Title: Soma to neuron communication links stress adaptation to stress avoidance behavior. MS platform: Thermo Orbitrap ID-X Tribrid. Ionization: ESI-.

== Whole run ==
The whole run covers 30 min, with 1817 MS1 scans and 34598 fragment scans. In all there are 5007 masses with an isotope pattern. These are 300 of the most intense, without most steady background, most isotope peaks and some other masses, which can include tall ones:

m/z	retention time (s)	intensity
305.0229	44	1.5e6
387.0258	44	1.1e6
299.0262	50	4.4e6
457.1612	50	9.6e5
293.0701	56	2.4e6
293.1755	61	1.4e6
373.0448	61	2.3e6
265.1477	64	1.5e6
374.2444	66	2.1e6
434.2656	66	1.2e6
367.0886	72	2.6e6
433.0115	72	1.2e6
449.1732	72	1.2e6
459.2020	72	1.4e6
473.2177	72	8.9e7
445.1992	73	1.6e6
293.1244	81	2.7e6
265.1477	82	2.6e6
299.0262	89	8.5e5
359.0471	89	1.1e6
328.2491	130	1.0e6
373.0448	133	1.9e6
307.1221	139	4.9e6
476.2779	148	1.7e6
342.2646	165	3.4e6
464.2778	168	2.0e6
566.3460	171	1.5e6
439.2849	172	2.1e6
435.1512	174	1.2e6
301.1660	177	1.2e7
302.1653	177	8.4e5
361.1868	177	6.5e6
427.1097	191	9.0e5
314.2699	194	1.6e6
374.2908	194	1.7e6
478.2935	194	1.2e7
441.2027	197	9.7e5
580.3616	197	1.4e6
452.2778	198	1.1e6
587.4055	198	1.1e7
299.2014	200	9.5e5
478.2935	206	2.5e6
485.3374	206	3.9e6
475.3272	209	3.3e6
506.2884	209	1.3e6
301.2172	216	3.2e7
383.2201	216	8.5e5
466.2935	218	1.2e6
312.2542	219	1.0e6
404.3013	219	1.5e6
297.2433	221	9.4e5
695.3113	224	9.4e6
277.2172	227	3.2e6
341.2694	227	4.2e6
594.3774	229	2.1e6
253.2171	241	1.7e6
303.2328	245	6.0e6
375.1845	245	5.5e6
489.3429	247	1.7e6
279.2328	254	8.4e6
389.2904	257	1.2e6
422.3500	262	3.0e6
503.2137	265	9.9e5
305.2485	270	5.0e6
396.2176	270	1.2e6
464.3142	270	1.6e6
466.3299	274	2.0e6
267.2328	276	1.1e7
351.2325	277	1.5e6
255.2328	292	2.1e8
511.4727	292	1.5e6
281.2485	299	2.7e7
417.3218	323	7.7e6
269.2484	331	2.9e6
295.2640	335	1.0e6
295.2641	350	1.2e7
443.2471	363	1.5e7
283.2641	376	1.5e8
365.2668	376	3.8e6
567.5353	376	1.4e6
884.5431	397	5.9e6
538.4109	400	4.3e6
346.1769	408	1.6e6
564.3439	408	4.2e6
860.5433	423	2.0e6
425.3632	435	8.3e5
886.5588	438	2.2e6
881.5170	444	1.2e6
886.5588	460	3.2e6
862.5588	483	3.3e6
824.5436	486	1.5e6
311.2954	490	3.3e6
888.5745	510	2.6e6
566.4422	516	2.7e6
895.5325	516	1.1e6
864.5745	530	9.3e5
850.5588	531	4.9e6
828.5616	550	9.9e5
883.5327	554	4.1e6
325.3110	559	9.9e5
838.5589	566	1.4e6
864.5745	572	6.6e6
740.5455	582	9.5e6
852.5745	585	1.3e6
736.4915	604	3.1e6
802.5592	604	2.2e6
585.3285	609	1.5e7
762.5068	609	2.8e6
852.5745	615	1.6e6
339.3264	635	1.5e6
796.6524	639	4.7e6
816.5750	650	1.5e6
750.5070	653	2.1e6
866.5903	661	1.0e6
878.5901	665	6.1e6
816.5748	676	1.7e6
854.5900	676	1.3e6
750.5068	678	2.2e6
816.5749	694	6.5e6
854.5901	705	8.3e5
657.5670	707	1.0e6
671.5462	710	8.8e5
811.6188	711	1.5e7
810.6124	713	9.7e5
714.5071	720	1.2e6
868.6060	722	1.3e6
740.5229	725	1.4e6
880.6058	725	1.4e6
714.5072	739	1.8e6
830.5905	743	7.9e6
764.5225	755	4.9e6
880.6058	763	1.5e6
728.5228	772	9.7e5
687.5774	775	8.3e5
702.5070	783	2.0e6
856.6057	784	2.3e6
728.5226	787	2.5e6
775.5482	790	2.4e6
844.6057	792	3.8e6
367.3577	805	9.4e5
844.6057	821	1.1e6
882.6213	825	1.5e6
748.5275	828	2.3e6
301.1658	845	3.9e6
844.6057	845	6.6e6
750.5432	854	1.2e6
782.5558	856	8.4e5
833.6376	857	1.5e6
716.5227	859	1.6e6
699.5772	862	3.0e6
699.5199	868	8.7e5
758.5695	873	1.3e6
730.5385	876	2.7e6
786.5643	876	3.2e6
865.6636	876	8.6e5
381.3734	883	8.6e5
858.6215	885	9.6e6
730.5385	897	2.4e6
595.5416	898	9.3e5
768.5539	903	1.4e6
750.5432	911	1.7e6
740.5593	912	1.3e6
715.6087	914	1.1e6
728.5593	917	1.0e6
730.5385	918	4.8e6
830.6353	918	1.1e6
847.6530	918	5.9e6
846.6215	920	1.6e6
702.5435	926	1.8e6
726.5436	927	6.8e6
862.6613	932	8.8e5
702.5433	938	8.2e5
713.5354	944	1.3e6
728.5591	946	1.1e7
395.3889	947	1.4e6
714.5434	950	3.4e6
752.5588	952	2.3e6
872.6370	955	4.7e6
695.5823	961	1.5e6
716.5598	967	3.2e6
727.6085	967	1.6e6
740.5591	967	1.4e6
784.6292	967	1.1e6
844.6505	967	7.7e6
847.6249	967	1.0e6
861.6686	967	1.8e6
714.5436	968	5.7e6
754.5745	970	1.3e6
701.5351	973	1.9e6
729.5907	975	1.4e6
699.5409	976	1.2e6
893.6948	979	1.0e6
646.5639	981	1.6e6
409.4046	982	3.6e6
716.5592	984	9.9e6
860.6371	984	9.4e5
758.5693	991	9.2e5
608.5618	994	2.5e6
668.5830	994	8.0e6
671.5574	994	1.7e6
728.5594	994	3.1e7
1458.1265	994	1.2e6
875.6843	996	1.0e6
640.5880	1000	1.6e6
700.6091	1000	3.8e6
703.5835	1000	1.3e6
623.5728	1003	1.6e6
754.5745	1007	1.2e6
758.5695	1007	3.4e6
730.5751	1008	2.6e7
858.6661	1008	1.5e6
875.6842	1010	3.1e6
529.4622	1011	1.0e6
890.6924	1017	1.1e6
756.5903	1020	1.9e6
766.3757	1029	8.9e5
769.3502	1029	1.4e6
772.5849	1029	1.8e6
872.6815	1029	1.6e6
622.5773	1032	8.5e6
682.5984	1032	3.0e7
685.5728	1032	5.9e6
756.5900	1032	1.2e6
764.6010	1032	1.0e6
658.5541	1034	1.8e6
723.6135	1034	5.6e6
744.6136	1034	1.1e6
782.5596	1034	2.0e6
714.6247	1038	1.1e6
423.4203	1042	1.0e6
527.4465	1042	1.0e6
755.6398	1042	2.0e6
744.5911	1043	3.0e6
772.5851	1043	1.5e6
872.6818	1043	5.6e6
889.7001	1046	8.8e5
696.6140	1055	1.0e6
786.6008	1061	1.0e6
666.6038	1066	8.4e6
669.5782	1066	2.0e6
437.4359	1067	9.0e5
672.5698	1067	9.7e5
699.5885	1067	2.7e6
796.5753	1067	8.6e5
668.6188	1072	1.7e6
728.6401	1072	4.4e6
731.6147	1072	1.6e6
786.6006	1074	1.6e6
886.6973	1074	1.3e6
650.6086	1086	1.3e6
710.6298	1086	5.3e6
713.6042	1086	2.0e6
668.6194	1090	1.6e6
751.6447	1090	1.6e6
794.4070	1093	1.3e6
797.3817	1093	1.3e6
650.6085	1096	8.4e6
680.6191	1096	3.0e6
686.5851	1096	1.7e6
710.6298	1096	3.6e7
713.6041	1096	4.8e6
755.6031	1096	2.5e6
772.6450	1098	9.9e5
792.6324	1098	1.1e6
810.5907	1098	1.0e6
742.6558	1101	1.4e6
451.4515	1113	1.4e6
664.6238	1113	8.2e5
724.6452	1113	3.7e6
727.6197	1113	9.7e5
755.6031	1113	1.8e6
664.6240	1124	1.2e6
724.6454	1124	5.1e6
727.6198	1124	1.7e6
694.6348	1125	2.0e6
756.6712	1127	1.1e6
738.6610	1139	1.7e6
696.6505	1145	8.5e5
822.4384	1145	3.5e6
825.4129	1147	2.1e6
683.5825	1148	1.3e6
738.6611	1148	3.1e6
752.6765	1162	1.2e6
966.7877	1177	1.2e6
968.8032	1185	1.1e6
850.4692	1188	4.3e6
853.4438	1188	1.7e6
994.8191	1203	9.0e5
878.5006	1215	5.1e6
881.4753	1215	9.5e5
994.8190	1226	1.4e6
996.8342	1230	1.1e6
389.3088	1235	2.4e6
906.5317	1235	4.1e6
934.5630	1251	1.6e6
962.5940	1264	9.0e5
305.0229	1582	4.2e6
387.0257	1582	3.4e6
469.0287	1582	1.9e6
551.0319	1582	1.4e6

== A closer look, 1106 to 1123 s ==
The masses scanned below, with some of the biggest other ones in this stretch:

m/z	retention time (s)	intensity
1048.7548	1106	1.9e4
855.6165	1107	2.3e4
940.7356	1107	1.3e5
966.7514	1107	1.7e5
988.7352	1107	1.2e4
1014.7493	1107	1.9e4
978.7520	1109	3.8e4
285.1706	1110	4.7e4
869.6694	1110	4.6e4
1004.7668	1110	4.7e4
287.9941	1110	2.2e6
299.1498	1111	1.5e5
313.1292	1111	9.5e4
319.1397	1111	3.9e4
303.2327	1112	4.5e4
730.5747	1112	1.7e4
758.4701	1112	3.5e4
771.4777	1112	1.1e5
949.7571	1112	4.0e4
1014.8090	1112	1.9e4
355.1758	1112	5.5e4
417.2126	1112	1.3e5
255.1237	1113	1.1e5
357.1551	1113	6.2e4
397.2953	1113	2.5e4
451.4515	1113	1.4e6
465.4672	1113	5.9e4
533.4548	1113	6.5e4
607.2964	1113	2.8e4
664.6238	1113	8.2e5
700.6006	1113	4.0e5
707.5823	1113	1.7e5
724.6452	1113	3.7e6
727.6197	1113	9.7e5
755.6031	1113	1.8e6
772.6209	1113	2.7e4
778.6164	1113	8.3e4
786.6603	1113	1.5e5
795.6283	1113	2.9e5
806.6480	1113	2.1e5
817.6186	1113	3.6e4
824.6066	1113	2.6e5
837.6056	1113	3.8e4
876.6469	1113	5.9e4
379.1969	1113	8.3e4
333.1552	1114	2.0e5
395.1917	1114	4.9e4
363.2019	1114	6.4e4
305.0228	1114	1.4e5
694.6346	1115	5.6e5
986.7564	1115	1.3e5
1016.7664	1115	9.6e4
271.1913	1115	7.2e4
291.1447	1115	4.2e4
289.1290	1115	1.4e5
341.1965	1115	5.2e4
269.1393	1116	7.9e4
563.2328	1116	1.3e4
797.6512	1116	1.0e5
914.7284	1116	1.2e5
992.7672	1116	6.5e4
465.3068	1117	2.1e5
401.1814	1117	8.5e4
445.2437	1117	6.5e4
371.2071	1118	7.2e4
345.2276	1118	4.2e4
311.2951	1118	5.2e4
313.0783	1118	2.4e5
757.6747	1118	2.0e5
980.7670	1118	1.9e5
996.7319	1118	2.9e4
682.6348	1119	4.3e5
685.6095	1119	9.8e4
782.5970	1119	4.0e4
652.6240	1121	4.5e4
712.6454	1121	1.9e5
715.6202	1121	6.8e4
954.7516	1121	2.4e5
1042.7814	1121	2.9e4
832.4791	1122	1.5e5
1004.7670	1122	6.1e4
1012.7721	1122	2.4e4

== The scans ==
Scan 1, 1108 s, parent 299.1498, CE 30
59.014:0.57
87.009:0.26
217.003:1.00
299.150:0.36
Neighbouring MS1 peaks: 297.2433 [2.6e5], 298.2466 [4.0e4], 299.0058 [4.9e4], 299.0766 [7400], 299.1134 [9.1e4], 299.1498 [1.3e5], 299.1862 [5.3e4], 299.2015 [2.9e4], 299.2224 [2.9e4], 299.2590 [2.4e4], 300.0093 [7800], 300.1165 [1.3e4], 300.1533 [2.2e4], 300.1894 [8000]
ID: Ion formula probably C15H23O6-. This ion alone may not settle the call. The spectrum may be mixed.

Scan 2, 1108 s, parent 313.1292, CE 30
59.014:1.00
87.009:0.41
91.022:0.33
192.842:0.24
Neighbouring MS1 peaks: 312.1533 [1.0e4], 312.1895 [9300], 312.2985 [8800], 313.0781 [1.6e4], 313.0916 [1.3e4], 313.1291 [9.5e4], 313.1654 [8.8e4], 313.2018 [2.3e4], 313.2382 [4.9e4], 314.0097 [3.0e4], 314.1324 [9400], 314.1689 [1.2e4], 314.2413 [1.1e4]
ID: Ion formula probably C15H21O7-. This ion alone may not settle the call. (p = 0.88) The spectrum may be mixed.
Fragment ions: 87.009 C3H3O3- | 59.014 C2H3O2-

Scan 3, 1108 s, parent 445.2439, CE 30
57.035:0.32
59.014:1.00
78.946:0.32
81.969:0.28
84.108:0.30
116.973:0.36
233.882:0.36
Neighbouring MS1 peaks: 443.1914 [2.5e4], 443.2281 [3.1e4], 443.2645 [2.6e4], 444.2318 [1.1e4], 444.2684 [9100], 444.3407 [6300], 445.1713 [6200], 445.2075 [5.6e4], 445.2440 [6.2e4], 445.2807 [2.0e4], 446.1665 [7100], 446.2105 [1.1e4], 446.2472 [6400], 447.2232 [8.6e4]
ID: Ion formula probably C22H37O9-. A better scan would help confirm this. Much of the strong signal is not assigned to this ion. The spectrum may be mixed.

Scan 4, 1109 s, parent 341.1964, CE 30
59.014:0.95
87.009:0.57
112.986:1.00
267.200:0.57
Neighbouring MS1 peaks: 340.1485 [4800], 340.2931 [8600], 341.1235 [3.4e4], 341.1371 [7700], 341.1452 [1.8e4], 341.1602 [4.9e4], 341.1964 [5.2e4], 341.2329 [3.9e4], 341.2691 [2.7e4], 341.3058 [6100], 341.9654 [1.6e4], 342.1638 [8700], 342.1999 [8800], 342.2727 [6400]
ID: Ion formula probably C18H29O6-. The spectrum may be mixed.

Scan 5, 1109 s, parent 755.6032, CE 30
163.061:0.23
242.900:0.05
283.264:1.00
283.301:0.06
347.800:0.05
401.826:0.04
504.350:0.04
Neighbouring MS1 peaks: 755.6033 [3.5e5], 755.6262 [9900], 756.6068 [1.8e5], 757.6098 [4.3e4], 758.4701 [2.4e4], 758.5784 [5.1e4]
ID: Ion formula probably C44H83O9-. A better scan would help confirm this. (p = 0.70).
Fragment ions: 283.301 C19H39O- | 283.264 C18H35O2- | 163.061 C6H11O5-

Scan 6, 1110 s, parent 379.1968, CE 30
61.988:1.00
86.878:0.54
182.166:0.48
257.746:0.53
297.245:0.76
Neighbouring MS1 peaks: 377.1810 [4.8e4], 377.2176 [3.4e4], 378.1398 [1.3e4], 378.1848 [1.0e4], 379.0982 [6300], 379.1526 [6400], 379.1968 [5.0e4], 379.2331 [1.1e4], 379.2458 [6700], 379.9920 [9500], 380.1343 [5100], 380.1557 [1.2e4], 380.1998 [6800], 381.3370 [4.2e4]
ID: Ion formula probably C17H31O9-. This ion alone may not settle the call. Much of the strong signal is not assigned to this ion.

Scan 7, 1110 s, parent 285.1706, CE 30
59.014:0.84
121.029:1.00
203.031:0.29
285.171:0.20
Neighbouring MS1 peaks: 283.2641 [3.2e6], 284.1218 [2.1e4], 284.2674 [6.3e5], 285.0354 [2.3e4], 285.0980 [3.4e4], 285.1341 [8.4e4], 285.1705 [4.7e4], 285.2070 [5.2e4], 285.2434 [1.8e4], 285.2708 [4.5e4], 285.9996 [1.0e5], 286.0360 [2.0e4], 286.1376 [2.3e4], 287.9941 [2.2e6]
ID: Ion formula probably C15H25O5-. (p = 0.57) The spectrum may be mixed.
Fragment ions: 285.171 precursor | 121.029 C7H5O2- | 59.014 C2H3O2-

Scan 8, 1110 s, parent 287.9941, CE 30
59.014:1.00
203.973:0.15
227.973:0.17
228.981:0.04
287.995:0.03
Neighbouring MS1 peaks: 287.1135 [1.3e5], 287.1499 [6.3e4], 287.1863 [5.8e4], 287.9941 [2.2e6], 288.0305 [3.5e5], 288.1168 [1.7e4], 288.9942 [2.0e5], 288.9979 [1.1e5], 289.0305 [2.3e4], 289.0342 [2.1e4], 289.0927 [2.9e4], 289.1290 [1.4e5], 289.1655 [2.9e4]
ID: Neutral losses: C2H4O2 to 227.973. Candidate ion formulas, none certain: C8H8N3O5P2-, score 0.61; C6H11NO8PS-, score 0.15. The first would be C8H9N3O5P2 as [M-H]-. Assuming C8H8N3O5P2-: assigned product ions: 227.973 C6H4N3O3P2-, 203.973 C4H4N3O3P2-, 59.014 C2H3O2-. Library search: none.

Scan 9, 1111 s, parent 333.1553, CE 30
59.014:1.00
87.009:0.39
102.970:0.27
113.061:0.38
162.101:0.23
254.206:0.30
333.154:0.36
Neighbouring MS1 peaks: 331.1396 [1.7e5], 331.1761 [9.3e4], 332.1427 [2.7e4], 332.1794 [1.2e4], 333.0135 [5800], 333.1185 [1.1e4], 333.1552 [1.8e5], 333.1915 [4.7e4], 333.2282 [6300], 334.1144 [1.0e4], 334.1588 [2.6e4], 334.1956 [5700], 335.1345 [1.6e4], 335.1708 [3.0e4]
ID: Ion formula probably C15H25O8-. (p = 0.81).
Fragment ions: 333.154 precursor | 113.061 C6H9O2- | 87.009 C3H3O3- | 59.014 C2H3O2-

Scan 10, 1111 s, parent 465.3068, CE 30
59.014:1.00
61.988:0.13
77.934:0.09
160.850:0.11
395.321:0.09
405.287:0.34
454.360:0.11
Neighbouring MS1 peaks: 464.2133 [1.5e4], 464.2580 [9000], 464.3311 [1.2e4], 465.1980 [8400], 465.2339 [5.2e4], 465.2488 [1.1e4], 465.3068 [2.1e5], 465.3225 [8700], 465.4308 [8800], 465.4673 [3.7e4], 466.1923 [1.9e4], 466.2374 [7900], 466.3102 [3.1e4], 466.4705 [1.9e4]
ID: Neutral losses: C2H4O2 to 405.287. Candidate ion formulas, none certain: C23H45O9-, score 0.54. Assuming C23H45O9-: assigned product ions: 405.287 C21H41O7-, 59.014 C2H3O2-. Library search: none.

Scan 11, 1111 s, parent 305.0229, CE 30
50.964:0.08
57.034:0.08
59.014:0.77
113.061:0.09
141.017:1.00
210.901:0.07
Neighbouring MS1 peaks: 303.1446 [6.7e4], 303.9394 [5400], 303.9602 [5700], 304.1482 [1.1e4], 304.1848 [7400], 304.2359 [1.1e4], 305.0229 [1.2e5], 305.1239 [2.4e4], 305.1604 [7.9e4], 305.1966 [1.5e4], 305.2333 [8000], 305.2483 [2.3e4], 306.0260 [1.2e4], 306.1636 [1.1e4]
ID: Likely salt cluster ion: C8H12O8Na3-. (p = 0.97) The spectrum may be mixed.

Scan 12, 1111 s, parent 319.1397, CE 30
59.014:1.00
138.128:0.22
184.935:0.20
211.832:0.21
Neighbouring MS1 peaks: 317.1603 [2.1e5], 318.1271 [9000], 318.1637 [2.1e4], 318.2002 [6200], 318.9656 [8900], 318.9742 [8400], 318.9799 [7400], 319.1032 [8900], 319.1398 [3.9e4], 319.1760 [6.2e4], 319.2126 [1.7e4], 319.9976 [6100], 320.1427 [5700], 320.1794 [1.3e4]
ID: Ion formula probably C14H23O8-. (p = 0.72) The spectrum may be mixed.
Fragment ions: 59.014 C2H3O2-

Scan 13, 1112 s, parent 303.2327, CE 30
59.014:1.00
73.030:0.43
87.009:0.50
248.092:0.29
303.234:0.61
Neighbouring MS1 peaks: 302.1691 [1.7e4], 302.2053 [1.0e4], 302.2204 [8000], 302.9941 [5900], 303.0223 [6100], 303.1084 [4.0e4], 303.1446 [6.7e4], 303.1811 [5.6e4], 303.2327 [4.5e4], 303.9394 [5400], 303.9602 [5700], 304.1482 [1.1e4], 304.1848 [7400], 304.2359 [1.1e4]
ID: Ion formula probably C20H31O2-. (p = 0.71) The spectrum may be mixed.
Fragment ions: 303.234 precursor | 73.030 C3H5O2- | 59.014 C2H3O2-

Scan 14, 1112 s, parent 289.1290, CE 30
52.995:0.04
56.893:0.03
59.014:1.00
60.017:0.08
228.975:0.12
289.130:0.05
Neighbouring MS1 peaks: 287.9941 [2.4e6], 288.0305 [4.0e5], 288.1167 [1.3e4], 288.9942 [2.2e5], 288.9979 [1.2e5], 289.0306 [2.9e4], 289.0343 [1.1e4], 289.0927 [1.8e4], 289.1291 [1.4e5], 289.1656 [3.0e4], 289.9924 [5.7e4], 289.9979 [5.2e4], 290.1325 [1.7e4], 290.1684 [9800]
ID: Ion formula probably C13H21O7-. A better scan would help confirm this. (p = 0.79) The spectrum may be mixed.
Fragment ions: 289.130 precursor | 59.014 C2H3O2-

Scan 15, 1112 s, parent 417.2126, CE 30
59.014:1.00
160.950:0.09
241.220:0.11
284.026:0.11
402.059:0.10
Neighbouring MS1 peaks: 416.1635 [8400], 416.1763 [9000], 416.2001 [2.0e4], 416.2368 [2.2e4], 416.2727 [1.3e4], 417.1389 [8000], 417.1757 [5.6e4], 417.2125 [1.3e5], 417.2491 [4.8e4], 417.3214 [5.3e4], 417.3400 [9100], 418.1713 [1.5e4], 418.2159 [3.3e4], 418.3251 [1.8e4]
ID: Ion formula C20H33O9-; adduct and structure open. A better scan would help confirm this. (p = 0.95) The spectrum may be mixed.
Fragment ions: 59.014 C2H3O2-

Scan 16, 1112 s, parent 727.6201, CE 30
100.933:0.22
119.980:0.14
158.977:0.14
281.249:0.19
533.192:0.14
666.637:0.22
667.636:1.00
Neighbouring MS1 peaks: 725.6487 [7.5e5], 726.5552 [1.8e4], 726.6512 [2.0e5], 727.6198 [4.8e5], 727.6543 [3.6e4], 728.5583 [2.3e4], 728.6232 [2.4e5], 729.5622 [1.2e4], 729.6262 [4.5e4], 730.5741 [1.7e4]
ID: Candidate ion formulas, none certain: C42H83N2O7-, score 0.16. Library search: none.

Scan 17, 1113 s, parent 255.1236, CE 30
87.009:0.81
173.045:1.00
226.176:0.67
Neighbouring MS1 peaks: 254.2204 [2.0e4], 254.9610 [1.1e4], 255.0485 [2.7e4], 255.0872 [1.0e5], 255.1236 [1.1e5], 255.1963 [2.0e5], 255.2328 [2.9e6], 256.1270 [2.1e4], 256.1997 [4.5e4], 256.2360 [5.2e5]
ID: Ion formula probably C13H19O5-. (p = 0.54) The spectrum may be mixed.
Fragment ions: 173.045 C7H9O5- loss of C6H10 | 87.009 C3H3O3- loss of C10H16O2

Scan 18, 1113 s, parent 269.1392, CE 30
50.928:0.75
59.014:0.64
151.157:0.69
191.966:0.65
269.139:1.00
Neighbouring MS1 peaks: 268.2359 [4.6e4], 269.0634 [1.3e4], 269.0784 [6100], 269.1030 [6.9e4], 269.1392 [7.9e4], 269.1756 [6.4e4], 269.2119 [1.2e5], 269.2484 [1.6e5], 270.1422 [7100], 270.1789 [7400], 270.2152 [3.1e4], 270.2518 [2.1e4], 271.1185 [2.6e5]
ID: Ion formula probably C14H21O5-. A better scan would help confirm this. The spectrum may be mixed.

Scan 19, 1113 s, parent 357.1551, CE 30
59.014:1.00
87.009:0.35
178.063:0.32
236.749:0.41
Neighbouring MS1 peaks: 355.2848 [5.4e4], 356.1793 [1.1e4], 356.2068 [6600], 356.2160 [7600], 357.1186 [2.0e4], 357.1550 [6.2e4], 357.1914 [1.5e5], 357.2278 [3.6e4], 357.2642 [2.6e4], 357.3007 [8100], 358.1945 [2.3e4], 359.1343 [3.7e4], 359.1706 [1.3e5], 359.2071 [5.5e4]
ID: Ion formula probably C17H25O8-. (p = 0.84) The spectrum may be mixed.
Fragment ions: 178.063 C10H10O3-• | 87.009 C3H3O3- | 59.014 C2H3O2-

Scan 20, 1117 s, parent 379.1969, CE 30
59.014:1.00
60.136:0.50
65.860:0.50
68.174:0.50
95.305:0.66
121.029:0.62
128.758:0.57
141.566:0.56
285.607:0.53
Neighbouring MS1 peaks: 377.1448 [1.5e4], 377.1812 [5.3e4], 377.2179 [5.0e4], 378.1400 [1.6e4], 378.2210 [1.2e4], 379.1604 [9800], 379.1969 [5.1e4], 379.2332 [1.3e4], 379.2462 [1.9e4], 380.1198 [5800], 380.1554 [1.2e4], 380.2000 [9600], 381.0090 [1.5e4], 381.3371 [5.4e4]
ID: Ion formula probably C17H31O9-. A better scan would help confirm this. Much of the strong signal is not assigned to this ion.

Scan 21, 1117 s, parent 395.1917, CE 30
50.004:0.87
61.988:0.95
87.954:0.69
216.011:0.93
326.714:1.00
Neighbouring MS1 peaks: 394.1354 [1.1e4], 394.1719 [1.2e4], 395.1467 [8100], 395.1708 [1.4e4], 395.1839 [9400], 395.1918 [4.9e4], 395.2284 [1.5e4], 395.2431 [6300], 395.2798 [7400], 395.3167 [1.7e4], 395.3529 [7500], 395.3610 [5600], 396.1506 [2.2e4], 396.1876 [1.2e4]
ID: Ion formula probably C17H31O10-. This ion alone may not settle the call. Much of the strong signal is not assigned to this ion. The spectrum may be mixed.

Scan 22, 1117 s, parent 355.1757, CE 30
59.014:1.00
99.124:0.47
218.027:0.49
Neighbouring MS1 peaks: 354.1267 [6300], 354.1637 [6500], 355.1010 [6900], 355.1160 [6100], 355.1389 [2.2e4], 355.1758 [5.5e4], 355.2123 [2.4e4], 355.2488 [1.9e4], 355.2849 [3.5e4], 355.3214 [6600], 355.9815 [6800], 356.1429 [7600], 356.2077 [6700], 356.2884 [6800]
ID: Ion formula probably C18H27O7-. (p = 0.64) The spectrum may be mixed.
Fragment ions: 59.014 C2H3O2-

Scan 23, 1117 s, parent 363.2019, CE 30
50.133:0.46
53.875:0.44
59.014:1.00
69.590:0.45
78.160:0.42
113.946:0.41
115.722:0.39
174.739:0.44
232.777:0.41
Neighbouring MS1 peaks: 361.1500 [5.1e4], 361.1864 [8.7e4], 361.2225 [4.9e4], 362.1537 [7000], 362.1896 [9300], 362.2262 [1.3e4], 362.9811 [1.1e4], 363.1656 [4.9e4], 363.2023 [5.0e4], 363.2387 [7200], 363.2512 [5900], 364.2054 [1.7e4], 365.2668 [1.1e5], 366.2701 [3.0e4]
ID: Ion formula probably C17H31O8-. Much of the strong signal is not assigned to this ion. The spectrum may be mixed.

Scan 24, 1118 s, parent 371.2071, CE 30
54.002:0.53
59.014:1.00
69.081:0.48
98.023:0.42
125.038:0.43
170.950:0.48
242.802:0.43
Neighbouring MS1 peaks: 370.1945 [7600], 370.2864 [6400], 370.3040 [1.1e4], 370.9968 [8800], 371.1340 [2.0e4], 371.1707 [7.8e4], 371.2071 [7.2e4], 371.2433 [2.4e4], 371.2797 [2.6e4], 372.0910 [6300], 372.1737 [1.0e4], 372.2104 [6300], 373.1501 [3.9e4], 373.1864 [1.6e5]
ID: Ion formula probably C19H31O7-. A better scan would help confirm this. Much of the strong signal is not assigned to this ion. The spectrum may be mixed.

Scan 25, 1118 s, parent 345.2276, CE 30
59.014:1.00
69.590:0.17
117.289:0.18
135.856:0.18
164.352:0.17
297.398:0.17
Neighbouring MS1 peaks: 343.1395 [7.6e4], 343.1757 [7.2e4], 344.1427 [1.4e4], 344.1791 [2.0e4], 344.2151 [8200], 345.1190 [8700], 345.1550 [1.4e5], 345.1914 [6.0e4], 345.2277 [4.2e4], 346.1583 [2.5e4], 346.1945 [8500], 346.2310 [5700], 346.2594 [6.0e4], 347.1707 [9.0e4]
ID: Ion formula probably C18H33O6-. A better scan would help confirm this. (p = 0.89) The spectrum may be mixed.
Fragment ions: 59.014 C2H3O2-

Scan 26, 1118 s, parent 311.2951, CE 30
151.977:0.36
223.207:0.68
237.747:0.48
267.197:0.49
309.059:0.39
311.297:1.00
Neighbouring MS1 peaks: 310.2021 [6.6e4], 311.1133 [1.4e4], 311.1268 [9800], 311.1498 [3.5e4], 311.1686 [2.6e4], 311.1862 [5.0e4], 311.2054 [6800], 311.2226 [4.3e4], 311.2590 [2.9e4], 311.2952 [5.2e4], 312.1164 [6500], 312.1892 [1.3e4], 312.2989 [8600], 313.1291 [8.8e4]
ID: Ion formula C20H39O2-; adduct and structure open. The spectrum may be mixed.

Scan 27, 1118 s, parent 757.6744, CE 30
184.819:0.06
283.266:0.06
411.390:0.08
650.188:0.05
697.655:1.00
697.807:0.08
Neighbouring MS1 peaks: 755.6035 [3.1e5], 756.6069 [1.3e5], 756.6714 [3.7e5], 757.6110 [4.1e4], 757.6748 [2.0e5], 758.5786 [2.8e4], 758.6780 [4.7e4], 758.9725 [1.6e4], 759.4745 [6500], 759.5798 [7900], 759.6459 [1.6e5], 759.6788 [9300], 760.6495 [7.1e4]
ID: Ion formula C45H90NO7-; adduct and structure open. What was isolated is the M+1 isotope of that ion.

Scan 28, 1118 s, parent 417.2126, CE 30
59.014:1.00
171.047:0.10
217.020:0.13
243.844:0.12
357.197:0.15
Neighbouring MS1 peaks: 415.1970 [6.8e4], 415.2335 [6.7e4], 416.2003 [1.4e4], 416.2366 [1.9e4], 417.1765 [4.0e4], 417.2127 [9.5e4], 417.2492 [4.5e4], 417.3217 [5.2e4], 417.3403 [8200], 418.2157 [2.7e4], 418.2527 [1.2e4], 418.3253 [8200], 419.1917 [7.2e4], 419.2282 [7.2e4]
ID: Ion formula probably C20H33O9-. (p = 0.54) The spectrum may be mixed.
Fragment ions: 59.014 C2H3O2-

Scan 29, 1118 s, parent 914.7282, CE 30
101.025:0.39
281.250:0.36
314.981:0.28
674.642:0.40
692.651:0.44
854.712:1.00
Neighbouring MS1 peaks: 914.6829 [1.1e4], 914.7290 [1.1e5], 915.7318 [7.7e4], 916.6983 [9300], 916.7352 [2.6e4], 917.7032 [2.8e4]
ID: Ion formula C52H100NO11-; adduct and structure open.

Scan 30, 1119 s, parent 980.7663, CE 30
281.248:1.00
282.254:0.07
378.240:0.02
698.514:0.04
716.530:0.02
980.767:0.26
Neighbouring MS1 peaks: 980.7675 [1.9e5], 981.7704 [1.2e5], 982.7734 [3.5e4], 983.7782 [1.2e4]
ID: Ion C57H107NO9P-, likely [M-H]- of C57H108NO9P; structure open. (p = 0.71). Class: Glycerophospholipids.
Chance of each structure for C57H108NO9P [M-H]-: CCCCCCCCC=CCCCCCCCC(=O)OCC(COP(=O)(O)OCCNC(=O)CCCCCCCCCCCCCCC)OC(=O)CCCCCCCC=CCCCCCCCC: 0.21 | none of these: 0.79
Fragment ions: 980.767 precursor | 698.514 C39H73NO7P- | 281.248 C18H33O2-

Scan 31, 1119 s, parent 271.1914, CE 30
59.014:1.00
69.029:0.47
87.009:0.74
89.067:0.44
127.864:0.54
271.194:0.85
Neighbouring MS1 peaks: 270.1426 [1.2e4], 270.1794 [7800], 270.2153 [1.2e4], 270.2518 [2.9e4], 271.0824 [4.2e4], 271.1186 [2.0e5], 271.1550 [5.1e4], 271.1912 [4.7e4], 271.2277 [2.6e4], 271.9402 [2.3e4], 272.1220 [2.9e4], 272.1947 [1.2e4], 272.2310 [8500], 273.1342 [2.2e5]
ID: Ion formula probably C15H27O4-. (p = 0.64) The spectrum may be mixed.
Fragment ions: 271.194 precursor | 87.009 C3H3O3- loss of C12H24O | 59.014 C2H3O2-

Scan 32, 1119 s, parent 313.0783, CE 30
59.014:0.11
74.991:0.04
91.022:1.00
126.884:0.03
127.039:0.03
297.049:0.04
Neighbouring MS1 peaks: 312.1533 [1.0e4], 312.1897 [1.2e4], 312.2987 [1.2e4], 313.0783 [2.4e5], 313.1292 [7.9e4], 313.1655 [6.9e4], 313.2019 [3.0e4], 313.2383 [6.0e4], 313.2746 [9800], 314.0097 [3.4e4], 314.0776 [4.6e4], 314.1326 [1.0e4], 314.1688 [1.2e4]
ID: Candidate ion formulas, none certain: C11H21O6S2-, score 0.80. The first would be C11H22O6S2 as [M-H]-. Assuming C11H21O6S2-: fragment formulas: 91.022 C3H7OS-, 59.014 C2H3O2-. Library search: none. The spectrum may be mixed.

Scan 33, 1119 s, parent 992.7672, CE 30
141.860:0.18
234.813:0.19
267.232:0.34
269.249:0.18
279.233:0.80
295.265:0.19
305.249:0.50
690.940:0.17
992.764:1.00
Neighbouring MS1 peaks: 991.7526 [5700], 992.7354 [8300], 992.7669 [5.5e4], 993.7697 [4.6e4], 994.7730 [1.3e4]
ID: Ion formula probably C58H107NO9P-. (p = 0.57).
Chance of each structure for C58H108NO9P [M-H]-: CCCCCC=CCC=CCC=CCCCCCCC(=O)OCC(COP(=O)(O)OCCNC(=O)CCCCCCCCCCCCCCCCC)OC(=O)CCCCCCCCCCCCCC: 0.10 | CCC=CCC=CCC=CCCCCCCCCCC(=O)OCC(COP(=O)(O)OCCNC(=O)CCCCCCCCCCCCCCCCC)OC(=O)CCCCCCCCCCCCCC: 0.05 | CCCCCC=CCC=CCC=CCCCCCCC(=O)OCC(COP(=O)(O)OCCNC(=O)CCCCCCCCCCCCCCC)OC(=O)CCCCCCCCCCCCCCCC: 0.05 | CCC=CCC=CCC=CCCCCCCCCCC(=O)OCC(COP(=O)(O)OCCNC(=O)CCCCCCCCCCCCCCC)OC(=O)CCCCCCCCCCCCCCCC: 0.04 | CCCCCC=CCC=CCC=CCCCCCCC(=O)OCC(COP(=O)(O)OCCNC(=O)CCCCCCCCCCCCC)OC(=O)CCCCCCCCCCCCCCCCCC: 0.04 | none of these: 0.72
Fragment ions: 992.764 precursor | 305.249 C20H33O2- | 295.265 C19H35O2- | 279.233 C18H31O2- | 269.249 C17H33O2- | 267.232 C17H31O2-

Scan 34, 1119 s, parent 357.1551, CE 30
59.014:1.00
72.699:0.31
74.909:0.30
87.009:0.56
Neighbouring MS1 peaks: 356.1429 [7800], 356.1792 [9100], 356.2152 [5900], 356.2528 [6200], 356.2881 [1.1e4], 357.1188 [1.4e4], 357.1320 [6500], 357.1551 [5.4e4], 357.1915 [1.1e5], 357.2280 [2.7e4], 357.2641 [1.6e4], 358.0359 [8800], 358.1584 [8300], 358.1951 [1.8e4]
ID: Ion formula C17H25O8-; adduct and structure open. (p = 0.90) The spectrum may be mixed.
Fragment ions: 87.009 C3H3O3- | 59.014 C2H3O2-

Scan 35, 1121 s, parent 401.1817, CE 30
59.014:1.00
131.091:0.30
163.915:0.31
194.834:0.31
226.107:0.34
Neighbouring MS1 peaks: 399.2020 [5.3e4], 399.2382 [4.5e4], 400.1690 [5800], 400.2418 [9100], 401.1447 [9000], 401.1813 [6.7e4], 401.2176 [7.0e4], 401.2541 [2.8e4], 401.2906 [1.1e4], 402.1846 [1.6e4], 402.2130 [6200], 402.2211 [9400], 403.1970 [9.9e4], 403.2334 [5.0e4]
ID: Ion formula C19H29O9-; adduct and structure open. A better scan would help confirm this. The spectrum may be mixed.

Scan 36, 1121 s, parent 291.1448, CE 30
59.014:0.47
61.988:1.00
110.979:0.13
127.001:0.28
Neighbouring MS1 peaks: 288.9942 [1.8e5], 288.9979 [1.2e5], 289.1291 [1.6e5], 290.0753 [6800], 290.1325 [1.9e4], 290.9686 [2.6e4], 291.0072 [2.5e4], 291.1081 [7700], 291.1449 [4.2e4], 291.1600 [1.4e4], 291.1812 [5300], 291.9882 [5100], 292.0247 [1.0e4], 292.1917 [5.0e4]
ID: Ion formula C13H23O7-; adduct and structure open. This ion alone may not settle the call. Much of the strong signal is not assigned to this ion. The spectrum may be mixed.

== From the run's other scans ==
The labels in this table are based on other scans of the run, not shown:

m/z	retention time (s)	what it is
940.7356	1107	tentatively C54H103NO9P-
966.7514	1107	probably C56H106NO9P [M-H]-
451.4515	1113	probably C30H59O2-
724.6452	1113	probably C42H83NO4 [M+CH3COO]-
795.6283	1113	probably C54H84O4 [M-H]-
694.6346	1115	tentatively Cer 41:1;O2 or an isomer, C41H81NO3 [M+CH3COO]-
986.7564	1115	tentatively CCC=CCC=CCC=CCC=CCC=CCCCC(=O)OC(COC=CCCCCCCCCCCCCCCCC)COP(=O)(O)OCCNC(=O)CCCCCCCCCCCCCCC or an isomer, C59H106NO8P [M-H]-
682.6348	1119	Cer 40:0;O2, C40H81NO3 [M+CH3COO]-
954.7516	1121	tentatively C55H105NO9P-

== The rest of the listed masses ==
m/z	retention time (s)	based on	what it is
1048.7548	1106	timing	probably [M-H+CH3COONa]- of the molecule that gives 966.7514 (C56H106NO9P)
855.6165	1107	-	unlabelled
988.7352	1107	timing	probably [M+Na-2H]- of the molecule that gives 966.7514 (C56H106NO9P)
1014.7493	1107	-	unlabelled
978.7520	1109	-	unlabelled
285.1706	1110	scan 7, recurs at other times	tentatively C15H25O5- (the spectrum may be mixed) (perhaps background, or a peak's tail)
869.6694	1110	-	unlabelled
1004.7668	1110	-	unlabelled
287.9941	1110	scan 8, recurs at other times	unlabelled (perhaps background, or a peak's tail)
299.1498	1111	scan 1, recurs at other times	tentatively C15H23O6- (the spectrum may be mixed) (perhaps background, or a peak's tail)
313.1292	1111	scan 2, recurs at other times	tentatively C15H21O7- (the spectrum may be mixed) (perhaps background, or a peak's tail)
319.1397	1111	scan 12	tentatively C14H23O8- (the spectrum may be mixed)
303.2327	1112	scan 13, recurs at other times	tentatively C20H31O2- (the spectrum may be mixed) (perhaps background, or a peak's tail)
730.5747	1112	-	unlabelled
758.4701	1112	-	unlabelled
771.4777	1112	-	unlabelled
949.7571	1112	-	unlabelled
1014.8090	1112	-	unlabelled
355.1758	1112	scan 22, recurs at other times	tentatively C18H27O7- (the spectrum may be mixed) (perhaps background, or a peak's tail)
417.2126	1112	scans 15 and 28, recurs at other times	probably C20H33O9- (the spectrum may be mixed) (perhaps background, or a peak's tail)
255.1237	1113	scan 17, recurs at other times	tentatively C13H19O5- (the spectrum may be mixed) (perhaps background, or a peak's tail)
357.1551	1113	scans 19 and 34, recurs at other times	tentatively C17H25O8- (the spectrum may be mixed) (perhaps background, or a peak's tail)
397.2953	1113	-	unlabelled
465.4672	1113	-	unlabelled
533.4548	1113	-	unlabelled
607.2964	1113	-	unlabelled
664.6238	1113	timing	probably [M-H]- of the molecule that gives 724.6452 (C42H83NO4)
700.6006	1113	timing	probably [M+Cl]- of the molecule that gives 724.6452 (C42H83NO4)
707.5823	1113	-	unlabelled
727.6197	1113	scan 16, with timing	probably [M+NO3]- of the molecule that gives 724.6452 (C42H83NO4)
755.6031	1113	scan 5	tentatively C44H83O9-
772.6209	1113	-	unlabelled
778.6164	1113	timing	probably [M+CF3COO]- of the molecule that gives 724.6452 (C42H83NO4)
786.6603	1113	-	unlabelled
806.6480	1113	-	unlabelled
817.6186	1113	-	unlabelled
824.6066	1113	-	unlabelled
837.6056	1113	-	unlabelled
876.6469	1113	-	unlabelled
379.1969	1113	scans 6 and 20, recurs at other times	tentatively C17H31O9- (the spectrum may be mixed) (perhaps background, or a peak's tail)
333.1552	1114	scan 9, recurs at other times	tentatively C15H25O8- (perhaps background, or a peak's tail)
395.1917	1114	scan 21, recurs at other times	tentatively C17H31O10- (the spectrum may be mixed) (perhaps background, or a peak's tail)
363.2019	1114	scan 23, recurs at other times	tentatively C17H31O8- (the spectrum may be mixed) (perhaps background, or a peak's tail)
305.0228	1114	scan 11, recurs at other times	probably a salt cluster ion (perhaps background, or a peak's tail)
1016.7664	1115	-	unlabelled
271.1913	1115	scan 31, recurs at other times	tentatively C15H27O4- (the spectrum may be mixed) (perhaps background, or a peak's tail)
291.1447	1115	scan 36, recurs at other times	probably C13H23O7- (the spectrum may be mixed) (perhaps background, or a peak's tail)
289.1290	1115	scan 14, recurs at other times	tentatively C13H21O7- (the spectrum may be mixed) (perhaps background, or a peak's tail)
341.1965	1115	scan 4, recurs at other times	tentatively C18H29O6- (the spectrum may be mixed) (perhaps background, or a peak's tail)
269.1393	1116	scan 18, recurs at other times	tentatively C14H21O5- (the spectrum may be mixed) (perhaps background, or a peak's tail)
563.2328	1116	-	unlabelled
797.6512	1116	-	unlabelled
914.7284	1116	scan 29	probably C52H100NO11-
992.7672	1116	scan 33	tentatively C58H107NO9P-
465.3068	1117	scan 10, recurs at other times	unlabelled (perhaps background, or a peak's tail)
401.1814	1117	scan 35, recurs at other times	probably C19H29O9- (the spectrum may be mixed) (perhaps background, or a peak's tail)
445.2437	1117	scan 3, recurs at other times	tentatively C22H37O9- (the spectrum may be mixed) (perhaps background, or a peak's tail)
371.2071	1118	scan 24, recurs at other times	tentatively C19H31O7- (the spectrum may be mixed) (perhaps background, or a peak's tail)
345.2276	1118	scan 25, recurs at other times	tentatively C18H33O6- (the spectrum may be mixed) (perhaps background, or a peak's tail)
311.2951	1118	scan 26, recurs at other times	probably C20H39O2- (the spectrum may be mixed) (perhaps background, or a peak's tail)
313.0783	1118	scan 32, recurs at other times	unlabelled (perhaps background, or a peak's tail)
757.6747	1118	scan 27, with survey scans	probably an isotope peak of 756.6713
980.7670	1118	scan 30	probably C57H108NO9P [M-H]-
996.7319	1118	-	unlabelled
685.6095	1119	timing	probably [M+NO3]- of the molecule that gives 682.6348 (Cer 40:0;O2)
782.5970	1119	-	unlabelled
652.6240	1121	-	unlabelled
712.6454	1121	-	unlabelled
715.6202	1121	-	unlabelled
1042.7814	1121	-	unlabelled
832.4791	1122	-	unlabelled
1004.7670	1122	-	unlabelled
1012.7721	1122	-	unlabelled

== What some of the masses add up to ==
- At 1107 s, 3 masses probably come from one molecule, C56H106NO9P: 966.7514 [M-H]-, 988.7352 [M+Na-2H]- and 1048.7548 [M-H+CH3COONa]-.
- At 1113 s, 5 masses probably come from one molecule, C42H83NO4: 724.6452 [M+CH3COO]-, 664.6238 [M-H]-, 700.6006 [M+Cl]-, 727.6197 [M+NO3]- and 778.6164 [M+CF3COO]-.
- At 1119 s, 2 masses probably come from one molecule, Cer 40:0;O2 (C40H81NO3): 682.6348 [M+CH3COO]- and 685.6095 [M+NO3]-.